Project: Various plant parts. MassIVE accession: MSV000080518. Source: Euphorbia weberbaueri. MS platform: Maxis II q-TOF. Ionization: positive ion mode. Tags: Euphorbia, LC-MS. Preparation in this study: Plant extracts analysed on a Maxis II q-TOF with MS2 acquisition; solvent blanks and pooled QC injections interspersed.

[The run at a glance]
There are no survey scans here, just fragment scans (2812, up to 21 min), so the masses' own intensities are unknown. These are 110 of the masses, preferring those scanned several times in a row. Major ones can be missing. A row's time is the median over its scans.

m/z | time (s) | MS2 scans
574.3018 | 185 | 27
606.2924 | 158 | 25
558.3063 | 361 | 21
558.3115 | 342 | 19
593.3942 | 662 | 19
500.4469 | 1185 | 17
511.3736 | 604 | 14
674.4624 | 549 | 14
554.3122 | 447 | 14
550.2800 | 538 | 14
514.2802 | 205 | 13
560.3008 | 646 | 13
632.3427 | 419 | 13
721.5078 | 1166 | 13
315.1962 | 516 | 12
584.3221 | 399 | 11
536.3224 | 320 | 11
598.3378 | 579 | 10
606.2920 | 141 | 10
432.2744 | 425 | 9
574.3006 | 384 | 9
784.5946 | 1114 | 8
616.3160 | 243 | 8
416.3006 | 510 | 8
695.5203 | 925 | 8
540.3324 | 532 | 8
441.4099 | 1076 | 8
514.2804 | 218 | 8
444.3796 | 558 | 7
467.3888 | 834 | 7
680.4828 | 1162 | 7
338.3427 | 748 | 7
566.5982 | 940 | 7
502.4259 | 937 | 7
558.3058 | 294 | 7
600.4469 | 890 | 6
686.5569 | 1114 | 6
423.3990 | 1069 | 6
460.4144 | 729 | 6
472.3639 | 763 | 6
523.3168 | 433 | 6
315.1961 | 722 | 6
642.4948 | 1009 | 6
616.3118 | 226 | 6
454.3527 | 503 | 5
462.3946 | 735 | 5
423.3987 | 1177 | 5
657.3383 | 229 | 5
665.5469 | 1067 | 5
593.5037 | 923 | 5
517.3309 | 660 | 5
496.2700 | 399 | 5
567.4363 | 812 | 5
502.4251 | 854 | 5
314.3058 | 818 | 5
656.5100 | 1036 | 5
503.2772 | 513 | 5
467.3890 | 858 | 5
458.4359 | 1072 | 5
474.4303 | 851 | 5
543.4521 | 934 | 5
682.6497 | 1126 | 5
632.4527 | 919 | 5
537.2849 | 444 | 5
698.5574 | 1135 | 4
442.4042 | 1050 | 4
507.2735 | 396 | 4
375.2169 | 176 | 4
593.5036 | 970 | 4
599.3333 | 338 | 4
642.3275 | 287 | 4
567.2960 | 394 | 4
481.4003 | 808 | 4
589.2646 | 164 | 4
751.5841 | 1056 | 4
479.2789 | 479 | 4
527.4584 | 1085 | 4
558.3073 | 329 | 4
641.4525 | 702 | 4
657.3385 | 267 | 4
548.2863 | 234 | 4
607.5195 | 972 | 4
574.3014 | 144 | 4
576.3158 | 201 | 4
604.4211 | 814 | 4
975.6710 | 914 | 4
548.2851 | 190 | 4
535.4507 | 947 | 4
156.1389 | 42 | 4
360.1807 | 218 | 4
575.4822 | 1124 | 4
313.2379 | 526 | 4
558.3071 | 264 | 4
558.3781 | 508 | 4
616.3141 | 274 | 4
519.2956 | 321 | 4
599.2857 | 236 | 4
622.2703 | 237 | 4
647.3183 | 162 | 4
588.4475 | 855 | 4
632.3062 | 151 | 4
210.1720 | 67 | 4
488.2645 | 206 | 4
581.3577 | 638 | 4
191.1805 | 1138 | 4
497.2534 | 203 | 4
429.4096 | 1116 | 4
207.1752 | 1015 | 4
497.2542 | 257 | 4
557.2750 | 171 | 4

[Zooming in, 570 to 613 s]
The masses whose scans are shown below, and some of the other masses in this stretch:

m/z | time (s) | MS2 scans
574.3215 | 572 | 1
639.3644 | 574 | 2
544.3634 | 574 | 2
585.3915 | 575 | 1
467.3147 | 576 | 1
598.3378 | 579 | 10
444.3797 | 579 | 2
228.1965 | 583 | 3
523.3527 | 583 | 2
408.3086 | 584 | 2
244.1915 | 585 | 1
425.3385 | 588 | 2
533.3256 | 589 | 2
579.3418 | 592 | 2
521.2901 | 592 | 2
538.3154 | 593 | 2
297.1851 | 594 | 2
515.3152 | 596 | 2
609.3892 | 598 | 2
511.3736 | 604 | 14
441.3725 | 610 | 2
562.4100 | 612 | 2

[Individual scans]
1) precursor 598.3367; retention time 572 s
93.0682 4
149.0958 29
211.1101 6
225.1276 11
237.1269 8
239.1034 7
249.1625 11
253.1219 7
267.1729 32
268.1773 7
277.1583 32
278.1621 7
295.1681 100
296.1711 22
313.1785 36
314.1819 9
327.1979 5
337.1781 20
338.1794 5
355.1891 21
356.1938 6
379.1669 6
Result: Best ion formula, uncertain: C34H48NO8+.

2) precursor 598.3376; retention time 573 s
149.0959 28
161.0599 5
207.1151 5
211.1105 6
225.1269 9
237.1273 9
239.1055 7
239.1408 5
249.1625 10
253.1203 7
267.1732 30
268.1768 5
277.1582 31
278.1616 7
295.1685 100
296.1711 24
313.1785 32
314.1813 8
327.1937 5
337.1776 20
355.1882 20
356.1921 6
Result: Assigned product ions: 313.1785 C20H25O3+, 295.1685 C20H23O2+. C34H48NO8+; most likely C34H44O8 as [M+NH4]+. No structure assigned.

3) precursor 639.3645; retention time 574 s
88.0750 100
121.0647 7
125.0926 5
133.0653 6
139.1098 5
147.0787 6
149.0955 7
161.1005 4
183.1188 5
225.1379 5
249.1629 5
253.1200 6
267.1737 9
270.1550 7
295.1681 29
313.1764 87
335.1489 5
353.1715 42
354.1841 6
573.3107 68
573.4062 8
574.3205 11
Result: Composition C36H51N2O8+; not identified further. This ion alone may not settle the call.

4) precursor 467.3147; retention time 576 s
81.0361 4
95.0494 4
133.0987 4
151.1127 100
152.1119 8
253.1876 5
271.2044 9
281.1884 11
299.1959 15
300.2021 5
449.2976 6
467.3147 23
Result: Best ion formula, uncertain: C30H43O4+.

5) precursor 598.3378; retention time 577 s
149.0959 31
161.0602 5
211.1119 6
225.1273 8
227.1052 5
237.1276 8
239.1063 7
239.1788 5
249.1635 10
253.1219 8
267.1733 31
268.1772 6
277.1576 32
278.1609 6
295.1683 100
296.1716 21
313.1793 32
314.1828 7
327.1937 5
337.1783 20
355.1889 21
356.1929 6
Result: C34H48NO8+; most likely C34H44O8 as [M+NH4]+. No structure assigned.

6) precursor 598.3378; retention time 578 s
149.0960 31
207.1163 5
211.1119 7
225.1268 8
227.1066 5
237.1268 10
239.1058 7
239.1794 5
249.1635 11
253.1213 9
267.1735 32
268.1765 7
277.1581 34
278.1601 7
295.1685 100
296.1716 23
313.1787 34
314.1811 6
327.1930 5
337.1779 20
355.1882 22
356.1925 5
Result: C34H48NO8+; most likely C34H44O8 as [M+NH4]+. No structure assigned.

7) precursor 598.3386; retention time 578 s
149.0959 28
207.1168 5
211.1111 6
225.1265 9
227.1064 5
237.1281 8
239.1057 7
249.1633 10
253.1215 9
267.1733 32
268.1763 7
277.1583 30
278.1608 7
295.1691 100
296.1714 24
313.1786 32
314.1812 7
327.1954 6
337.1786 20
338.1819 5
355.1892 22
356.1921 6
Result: C34H48NO8+; most likely C34H44O8 as [M+NH4]+. No structure assigned.

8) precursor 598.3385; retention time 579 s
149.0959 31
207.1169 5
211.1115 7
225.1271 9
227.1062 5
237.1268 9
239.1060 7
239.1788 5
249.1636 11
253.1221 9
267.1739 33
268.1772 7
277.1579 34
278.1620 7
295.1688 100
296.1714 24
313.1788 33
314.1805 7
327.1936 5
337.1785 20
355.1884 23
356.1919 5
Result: C34H48NO8+; most likely C34H44O8 as [M+NH4]+. No structure assigned. Likely class: Prenol lipids.

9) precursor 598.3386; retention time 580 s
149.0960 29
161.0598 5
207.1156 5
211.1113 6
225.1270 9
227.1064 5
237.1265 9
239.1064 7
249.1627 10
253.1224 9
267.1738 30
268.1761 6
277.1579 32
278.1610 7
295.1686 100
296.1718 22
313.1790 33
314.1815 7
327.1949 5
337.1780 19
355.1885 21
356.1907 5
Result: Peaks explained: 355.1885 C22H27O4+, 313.1790 C20H25O3+, 295.1686 C20H23O2+, 277.1579 C20H21O+, 267.1738 C19H23O+, 149.0960 C10H13O+. C34H48NO8+; most likely C34H44O8 as [M+NH4]+. No structure assigned. Likely class: Prenol lipids.

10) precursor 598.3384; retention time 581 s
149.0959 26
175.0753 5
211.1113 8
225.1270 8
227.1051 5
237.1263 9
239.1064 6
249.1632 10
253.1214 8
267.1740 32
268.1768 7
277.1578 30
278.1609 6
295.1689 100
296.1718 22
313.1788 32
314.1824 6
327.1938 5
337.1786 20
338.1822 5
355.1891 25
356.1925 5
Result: C34H48NO8+; most likely C34H44O8 as [M+NH4]+. No structure assigned. Likely class: Prenol lipids.

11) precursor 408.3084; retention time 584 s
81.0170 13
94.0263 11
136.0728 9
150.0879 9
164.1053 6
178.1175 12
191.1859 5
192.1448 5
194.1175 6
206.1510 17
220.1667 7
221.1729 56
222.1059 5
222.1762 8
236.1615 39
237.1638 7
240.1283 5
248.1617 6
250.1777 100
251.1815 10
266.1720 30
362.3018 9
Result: Tentative formulas, best first: C24H42NO4+, score 0.66. Top candidate: [M+H]+ of C24H41NO4. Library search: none.

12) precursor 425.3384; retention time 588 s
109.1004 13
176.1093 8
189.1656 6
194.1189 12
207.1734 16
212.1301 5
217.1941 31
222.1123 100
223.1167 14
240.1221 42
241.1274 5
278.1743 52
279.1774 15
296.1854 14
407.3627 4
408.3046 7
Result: Best ion formula, uncertain: C29H45O2+. A better scan would help confirm this. Some main peaks are unassigned, so the spectrum may be mixed.

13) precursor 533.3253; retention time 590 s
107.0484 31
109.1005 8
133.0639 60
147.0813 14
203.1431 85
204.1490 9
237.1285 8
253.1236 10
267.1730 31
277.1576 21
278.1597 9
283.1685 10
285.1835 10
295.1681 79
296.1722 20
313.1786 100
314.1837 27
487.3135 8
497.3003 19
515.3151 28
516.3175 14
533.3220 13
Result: Peaks explained: 313.1786 C20H25O3+, 295.1681 C20H23O2+, 267.1730 C19H23O+, 203.1431 C14H19O+, 133.0639 C9H9O+, 107.0484 C7H7O+. Composition C34H45O5+; not identified further.

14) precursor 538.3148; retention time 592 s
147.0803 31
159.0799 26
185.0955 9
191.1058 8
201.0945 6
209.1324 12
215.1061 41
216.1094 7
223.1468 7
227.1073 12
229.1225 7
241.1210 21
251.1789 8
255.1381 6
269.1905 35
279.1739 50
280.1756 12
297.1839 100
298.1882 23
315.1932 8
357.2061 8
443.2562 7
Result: Fragment formulas: 297.1839 C20H25O2+, 279.1739 C20H23O+, 269.1905 C19H25O+, 215.1061 C14H15O2+. C32H44NO6+; most likely C32H40O6 as [M+NH4]+. No structure assigned. Likely class: Prenol lipids.

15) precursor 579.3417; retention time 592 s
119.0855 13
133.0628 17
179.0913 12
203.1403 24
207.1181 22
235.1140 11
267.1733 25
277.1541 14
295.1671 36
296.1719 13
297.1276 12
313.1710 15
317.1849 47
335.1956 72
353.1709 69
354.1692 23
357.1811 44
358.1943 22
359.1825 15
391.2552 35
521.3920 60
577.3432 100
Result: Composition C34H47N2O6+; not identified further. This ion alone may not settle the call.

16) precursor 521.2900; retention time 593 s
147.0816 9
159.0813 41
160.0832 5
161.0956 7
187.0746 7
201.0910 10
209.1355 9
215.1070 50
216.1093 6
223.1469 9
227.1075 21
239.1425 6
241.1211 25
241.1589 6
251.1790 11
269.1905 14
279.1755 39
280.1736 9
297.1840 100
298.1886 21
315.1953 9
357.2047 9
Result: Comes out with scan 14, and the two masses fit one molecule, C32H40O6, as [M+NH4]+ there and [M+H]+ here. Without that clue: Tentative formulas, best first: C32H41O6+, score 0.38. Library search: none.

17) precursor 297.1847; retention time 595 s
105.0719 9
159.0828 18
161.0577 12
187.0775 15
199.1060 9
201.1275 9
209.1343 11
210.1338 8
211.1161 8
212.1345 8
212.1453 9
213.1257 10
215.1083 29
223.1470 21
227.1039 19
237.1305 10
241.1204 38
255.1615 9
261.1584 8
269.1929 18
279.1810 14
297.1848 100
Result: Mass differences fit C4H8 to 241.1204. Best ion formula, uncertain: C20H25O2+.

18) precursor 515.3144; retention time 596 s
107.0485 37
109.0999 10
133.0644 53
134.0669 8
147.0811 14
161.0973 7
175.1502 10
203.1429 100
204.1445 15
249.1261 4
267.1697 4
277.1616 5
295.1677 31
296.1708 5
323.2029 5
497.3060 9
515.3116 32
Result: Tentative formulas, best first: C26H47N2O6S+, score 0.39. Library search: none.

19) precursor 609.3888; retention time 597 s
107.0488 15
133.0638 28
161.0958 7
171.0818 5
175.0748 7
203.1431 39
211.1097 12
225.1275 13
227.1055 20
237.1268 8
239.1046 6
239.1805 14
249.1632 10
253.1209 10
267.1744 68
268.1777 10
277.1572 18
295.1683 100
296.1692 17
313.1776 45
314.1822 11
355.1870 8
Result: Tentative formulas, best first: C34H58O7P+, score 0.10. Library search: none.

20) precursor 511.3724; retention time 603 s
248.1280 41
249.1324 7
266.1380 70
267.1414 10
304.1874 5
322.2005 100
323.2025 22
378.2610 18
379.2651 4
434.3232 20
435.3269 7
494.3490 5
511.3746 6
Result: Best ion formula, uncertain: C28H51N2O6+.

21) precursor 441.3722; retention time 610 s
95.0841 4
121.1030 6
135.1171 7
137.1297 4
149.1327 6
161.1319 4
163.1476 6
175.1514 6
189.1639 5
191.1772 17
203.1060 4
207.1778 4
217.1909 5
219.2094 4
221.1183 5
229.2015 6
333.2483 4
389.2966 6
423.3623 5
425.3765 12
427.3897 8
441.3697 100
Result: Mass differences fit H2O to 423.3623. Composition C30H49O2+; not identified further.

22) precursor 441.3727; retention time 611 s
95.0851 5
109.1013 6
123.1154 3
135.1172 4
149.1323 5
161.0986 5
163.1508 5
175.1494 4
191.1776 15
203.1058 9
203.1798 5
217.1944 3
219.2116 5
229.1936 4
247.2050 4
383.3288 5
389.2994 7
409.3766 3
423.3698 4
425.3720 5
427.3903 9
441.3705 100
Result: Fragment formulas: 219.2116 C16H27+, 203.1058 C13H15O2+, 191.1776 C14H23+, 109.1013 C8H13+. Composition C30H49O2+; not identified further.

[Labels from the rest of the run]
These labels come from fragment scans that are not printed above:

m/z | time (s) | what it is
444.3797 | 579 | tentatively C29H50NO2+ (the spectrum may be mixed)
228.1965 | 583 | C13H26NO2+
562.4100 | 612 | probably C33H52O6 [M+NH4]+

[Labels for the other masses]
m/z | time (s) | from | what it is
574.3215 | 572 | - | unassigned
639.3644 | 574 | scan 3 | probably C36H51N2O8+
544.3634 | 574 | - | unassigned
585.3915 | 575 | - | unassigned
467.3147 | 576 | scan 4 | tentatively C30H43O4+
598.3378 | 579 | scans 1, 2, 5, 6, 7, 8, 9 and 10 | probably C34H44O8 [M+NH4]+
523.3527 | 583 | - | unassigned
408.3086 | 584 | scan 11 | unassigned
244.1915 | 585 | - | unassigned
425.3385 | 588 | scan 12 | tentatively C29H45O2+ (the spectrum may be mixed)
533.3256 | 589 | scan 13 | C34H45O5+
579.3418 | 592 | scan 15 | probably C34H47N2O6+
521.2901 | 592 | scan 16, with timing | probably [M+H]+ of the molecule that gives 538.3154 (C32H40O6)
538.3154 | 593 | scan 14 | probably C32H40O6 [M+NH4]+
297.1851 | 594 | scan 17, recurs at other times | tentatively C20H25O2+ (perhaps background, or a peak's tail)
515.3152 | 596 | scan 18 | unassigned
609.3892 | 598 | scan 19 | unassigned
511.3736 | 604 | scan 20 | tentatively C28H51N2O6+
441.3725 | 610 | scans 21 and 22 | probably C30H49O2+

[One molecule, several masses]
- At 593 s, 2 masses probably come from one molecule, C32H40O6: 538.3154 [M+NH4]+ and 521.2901 [M+H]+.